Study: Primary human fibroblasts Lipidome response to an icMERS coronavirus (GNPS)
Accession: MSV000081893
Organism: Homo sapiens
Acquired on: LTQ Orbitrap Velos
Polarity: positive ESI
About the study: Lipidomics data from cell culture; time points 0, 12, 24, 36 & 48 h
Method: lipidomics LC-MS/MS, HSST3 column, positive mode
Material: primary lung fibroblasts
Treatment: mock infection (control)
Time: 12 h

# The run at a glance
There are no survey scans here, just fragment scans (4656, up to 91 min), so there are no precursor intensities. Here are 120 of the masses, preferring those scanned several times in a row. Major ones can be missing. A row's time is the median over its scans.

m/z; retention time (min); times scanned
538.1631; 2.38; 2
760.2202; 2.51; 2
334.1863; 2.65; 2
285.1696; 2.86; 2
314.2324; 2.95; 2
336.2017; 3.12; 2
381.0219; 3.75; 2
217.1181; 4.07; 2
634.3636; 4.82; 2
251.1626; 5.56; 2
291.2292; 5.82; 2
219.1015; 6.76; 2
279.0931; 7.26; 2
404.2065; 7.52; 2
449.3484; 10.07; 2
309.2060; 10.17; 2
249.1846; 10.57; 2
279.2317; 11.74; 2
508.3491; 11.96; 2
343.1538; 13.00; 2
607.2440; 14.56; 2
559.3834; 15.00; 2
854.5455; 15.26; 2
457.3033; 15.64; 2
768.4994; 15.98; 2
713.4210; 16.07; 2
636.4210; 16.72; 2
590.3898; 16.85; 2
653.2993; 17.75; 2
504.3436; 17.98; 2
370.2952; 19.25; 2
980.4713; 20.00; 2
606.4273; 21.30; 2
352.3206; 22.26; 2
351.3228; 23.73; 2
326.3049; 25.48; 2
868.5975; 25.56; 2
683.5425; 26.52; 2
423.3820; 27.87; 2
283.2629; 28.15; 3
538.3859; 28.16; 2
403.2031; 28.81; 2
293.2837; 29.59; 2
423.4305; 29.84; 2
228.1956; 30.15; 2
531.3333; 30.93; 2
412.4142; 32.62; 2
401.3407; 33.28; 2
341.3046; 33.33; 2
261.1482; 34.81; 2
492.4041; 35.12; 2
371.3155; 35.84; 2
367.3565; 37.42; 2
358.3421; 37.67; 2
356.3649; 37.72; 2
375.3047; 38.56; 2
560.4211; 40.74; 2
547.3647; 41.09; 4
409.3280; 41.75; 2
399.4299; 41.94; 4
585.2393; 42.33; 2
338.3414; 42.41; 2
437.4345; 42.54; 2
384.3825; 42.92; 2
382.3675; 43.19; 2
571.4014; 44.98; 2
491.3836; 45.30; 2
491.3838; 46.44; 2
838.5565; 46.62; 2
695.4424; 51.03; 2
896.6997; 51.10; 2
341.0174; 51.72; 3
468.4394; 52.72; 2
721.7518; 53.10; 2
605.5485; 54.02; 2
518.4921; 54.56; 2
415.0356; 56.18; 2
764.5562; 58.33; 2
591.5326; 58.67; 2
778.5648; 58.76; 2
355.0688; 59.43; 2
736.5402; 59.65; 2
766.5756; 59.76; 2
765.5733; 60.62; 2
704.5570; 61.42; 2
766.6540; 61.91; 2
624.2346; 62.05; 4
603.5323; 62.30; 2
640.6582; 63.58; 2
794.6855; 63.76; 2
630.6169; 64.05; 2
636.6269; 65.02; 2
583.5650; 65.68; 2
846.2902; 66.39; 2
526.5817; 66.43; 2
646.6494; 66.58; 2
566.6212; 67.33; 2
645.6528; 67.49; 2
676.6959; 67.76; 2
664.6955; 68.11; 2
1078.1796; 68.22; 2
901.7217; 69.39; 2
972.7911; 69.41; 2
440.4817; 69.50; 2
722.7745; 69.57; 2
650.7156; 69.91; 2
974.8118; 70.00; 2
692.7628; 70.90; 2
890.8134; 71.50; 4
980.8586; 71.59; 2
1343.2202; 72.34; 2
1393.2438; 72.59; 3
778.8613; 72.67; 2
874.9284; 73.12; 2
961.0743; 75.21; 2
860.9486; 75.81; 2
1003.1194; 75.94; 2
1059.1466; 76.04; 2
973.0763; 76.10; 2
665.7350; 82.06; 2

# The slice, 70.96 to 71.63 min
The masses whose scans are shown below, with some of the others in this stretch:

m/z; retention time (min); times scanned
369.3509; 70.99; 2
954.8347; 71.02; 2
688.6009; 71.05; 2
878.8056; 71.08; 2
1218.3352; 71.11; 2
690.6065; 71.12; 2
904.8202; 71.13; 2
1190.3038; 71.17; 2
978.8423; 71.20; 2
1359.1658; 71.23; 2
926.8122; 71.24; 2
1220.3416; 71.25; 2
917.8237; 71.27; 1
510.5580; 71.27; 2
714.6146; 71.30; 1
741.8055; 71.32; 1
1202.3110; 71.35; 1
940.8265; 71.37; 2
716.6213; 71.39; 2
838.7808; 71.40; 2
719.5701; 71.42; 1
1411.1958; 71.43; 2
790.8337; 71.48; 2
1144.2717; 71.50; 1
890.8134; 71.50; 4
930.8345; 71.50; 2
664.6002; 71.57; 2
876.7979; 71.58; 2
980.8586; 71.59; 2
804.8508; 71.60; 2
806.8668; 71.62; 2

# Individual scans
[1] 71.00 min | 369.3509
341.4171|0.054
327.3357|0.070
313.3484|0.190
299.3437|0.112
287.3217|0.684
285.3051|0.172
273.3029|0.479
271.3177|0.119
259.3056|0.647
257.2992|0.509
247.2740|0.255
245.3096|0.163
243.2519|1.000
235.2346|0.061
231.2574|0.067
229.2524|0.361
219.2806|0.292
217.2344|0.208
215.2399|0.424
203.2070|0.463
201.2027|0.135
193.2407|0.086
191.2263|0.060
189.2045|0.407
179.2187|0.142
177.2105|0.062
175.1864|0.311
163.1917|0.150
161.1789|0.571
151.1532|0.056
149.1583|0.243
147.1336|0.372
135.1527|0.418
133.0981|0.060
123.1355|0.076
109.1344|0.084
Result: Composition C27H45+; not identified further. A better scan would help confirm this. Much of the strong signal is not assigned to this ion.

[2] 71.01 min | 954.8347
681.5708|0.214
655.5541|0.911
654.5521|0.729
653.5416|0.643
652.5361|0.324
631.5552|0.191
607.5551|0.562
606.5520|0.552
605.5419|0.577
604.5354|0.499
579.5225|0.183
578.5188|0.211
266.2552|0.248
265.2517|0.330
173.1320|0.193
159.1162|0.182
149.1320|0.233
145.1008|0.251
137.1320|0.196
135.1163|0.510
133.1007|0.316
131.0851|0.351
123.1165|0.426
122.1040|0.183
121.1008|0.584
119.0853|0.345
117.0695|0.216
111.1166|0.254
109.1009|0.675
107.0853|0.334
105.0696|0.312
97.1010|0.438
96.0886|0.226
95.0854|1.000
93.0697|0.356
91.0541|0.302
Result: Ion formula probably C61H110NO6+. What was isolated is the M+2 isotope of that ion. (p = 0.61)

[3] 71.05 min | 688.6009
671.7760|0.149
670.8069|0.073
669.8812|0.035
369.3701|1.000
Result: Ion formula probably C47H78NO2+. (p = 0.61).
Peaks:
- 369.3701 C24H49O2+
Ranked candidates for C47H74O2 [M+NH4]+:
- CCC=CCC=CCC=CCC=CCCCCCC(=O)OC1CCC2(C)C(=CCC3C2CCC2(C)C(C(C)C=CC(C)C(C)C)CCC32)C1: 0.27
- not listed: 0.73

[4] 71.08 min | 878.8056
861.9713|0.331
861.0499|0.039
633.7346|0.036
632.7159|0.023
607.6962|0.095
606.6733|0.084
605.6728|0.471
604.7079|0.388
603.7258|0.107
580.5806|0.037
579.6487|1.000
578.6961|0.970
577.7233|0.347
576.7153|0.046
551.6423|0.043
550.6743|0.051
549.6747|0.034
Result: Ion formula probably C55H106NO6+. What was isolated is the M+2 isotope of that ion.

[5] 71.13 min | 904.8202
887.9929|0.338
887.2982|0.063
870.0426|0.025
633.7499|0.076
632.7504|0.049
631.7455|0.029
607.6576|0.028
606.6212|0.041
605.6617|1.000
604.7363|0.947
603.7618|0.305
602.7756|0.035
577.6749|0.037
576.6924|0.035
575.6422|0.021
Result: Ion formula probably C57H108NO6+. What was isolated is the M+2 isotope of that ion.

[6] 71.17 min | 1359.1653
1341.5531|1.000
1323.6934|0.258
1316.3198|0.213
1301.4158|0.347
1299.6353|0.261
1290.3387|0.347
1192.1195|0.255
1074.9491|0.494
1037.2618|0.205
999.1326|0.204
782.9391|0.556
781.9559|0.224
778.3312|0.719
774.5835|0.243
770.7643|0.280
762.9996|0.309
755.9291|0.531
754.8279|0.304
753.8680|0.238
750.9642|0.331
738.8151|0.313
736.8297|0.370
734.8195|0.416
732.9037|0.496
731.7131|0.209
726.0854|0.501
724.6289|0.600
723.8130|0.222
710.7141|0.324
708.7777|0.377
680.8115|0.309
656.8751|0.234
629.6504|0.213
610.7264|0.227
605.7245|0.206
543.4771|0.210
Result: Ion formula probably C94H152NO4+. This ion alone may not settle the call. Much of the strong signal is not assigned to this ion.

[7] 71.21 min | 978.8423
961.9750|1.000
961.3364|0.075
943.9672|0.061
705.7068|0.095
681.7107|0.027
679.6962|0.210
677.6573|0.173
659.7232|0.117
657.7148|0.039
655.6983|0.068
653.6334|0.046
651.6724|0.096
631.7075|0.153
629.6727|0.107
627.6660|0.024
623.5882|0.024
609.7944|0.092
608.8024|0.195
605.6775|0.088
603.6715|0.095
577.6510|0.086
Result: Ion formula probably C63H112NO6+. Much of the strong signal is not assigned to this ion.

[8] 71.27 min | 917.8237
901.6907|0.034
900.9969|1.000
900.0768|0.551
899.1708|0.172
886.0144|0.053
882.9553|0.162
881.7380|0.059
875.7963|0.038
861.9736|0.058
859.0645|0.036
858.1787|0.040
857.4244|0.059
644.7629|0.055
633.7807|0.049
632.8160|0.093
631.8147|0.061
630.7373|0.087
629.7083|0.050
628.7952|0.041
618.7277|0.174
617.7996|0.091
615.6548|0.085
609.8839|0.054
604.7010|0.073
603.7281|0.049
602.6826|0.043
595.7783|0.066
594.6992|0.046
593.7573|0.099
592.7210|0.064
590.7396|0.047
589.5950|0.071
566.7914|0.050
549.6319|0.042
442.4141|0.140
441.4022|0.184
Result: Ion formula probably C57H109N2O6+. This ion alone may not settle the call.

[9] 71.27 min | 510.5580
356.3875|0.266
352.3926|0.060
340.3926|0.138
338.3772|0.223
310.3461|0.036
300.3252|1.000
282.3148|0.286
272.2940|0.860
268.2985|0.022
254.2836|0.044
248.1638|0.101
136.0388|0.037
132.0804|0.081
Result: Likely formula C34H72NO ([M]+, ion C34H72NO+). (p = 0.74).
Peaks:
- 254.2836 C17H36N+
- 272.2940 C17H38NO+
- 282.3148 C19H40N+
- 300.3252 C19H42NO+
- 338.3772 C23H48N+ loss of C11H24O
- 340.3926 C23H50N+ loss of C11H22O
- 352.3926 C24H50N+ loss of C10H22O
- 356.3875 C23H50NO+ loss of C11H22
Ranked candidates for C34H72NO [M]+:
- CCCCCCCCCCCCCCCCC[N+](CCO)(CCCC)CCCCCCCCCCC (in silico): 0.14
- not listed: 0.86

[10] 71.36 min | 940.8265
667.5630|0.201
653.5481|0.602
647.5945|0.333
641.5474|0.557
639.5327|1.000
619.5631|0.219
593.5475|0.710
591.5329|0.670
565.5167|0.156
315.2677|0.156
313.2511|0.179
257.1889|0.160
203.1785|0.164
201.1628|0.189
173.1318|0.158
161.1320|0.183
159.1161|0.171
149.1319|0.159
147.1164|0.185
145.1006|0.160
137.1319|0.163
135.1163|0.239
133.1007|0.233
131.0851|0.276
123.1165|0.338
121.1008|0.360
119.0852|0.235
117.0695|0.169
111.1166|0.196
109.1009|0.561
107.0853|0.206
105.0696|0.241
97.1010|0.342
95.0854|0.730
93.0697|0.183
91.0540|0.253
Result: [M+NH4]+ of TG 57:5, C60H106O6 (rule-based lipid annotation). Only the total of carbons and double bonds is known.
Peaks:
- 91.0540 C7H7+
- 93.0697 C7H9+
- 95.0854 C7H11+
- 97.1010 C7H13+
- 105.0696 C8H9+
- 107.0853 C8H11+
- 109.1009 C8H13+
- 111.1166 C8H15+
- 117.0695 C9H9+
- 119.0852 C9H11+
- 121.1008 C9H13+
- 123.1165 C9H15+
- 131.0851 C10H11+
- 133.1007 C10H13+
- 135.1163 C10H15+
- 137.1319 C10H17+
- 145.1006 C11H13+
- 147.1164 C11H15+
- 149.1319 C11H17+
- 159.1161 C12H15+
- 161.1320 C12H17+
- 173.1318 C13H17+
- 201.1628 C15H21+
- 203.1785 C15H23+
- 257.1889 C18H25O+
- 313.2511 C22H33O+
- 315.2677 C22H35O+
- 565.5167 C36H69O4+
- 591.5329 C38H71O4+
- 593.5475 C38H73O4+
- 619.5631 C40H75O4+
- 639.5327 C42H71O4+
- 641.5474 C42H73O4+
- 647.5945 C42H79O4+
- 653.5481 C43H73O4+
- 667.5630 C44H75O4+

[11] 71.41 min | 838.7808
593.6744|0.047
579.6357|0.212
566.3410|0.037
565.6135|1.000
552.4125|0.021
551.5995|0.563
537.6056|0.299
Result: Ion formula probably C52H104NO6+. (p = 0.72)

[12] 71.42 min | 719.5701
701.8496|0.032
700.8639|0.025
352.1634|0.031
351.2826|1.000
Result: Ion formula probably C49H76NaO2+. This ion alone may not settle the call. Much of the strong signal is not assigned to this ion.

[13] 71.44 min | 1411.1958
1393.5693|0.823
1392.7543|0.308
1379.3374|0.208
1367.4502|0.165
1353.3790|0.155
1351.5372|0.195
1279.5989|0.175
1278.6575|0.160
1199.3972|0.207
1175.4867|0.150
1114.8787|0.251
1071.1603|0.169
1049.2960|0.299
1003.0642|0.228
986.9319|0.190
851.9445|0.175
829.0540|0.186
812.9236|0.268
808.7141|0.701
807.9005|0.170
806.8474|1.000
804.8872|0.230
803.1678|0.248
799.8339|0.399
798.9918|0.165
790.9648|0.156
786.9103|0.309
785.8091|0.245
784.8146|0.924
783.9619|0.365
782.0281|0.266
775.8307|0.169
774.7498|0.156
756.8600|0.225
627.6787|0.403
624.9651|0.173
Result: Ion formula probably C98H156NO4+. This ion alone may not settle the call. Much of the strong signal is not assigned to this ion.

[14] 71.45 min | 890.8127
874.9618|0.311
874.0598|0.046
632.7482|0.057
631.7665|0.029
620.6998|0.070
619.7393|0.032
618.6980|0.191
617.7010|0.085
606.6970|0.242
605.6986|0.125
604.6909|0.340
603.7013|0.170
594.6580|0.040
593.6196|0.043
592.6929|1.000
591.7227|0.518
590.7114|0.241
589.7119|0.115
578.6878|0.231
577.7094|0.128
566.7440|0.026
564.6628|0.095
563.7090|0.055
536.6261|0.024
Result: Ion formula probably C56H108NO6+.

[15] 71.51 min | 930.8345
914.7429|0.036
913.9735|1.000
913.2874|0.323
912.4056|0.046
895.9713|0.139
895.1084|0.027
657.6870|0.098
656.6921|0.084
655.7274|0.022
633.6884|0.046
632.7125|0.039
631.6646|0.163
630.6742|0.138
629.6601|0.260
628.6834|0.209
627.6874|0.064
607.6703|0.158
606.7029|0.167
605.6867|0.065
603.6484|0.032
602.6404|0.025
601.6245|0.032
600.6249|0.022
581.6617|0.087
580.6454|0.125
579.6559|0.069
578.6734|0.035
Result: Ion formula probably C59H110NO6+. What was isolated is the M+2 isotope of that ion.

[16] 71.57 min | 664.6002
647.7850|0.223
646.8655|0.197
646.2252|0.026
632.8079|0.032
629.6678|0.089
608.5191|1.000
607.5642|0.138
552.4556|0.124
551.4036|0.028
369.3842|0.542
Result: Reads as inorganic or metal-containing ion. A better scan would help confirm this. (p = 0.61)

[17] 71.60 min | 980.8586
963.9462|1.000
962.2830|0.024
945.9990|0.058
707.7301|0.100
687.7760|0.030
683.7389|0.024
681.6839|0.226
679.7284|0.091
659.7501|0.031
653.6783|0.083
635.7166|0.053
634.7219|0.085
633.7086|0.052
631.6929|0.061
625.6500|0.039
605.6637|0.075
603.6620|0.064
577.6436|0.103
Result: Ion formula probably C63H114NO6+. Much of the strong signal is not assigned to this ion.

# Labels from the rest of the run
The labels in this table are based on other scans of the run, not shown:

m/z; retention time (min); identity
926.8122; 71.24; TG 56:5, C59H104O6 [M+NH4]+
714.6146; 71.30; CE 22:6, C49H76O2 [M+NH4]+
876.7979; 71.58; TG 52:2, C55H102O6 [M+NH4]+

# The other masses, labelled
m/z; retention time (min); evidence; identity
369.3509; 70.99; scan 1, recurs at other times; probably C27H45+ (the spectrum may be mixed) (perhaps background, or a peak's tail)
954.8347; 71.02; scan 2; perhaps an isotope peak of C61H110NO6+
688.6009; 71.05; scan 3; tentatively C47H78NO2+
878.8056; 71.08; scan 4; perhaps an isotope peak of C55H106NO6+
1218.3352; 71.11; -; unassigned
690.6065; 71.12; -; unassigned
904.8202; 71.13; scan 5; perhaps an isotope peak of C57H108NO6+
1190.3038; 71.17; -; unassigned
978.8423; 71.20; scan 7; tentatively C63H112NO6+ (the spectrum may be mixed)
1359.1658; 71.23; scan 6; tentatively C94H152NO4+ (the spectrum may be mixed)
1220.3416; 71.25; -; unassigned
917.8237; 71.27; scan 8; tentatively C57H109N2O6+
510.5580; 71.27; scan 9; probably C34H72NO [M]+
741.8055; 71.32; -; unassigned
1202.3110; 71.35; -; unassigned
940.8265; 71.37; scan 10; TG 57:5, C60H106O6 [M+NH4]+
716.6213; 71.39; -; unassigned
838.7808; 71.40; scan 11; tentatively C52H104NO6+
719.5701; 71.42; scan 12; tentatively C49H76NaO2+ (the spectrum may be mixed)
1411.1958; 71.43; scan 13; tentatively C98H156NO4+ (the spectrum may be mixed)
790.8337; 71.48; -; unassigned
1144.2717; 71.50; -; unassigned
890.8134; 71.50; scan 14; tentatively C56H108NO6+
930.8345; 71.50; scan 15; perhaps an isotope peak of C59H110NO6+
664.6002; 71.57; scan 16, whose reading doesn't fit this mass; unassigned
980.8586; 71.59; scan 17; tentatively C63H114NO6+ (the spectrum may be mixed)
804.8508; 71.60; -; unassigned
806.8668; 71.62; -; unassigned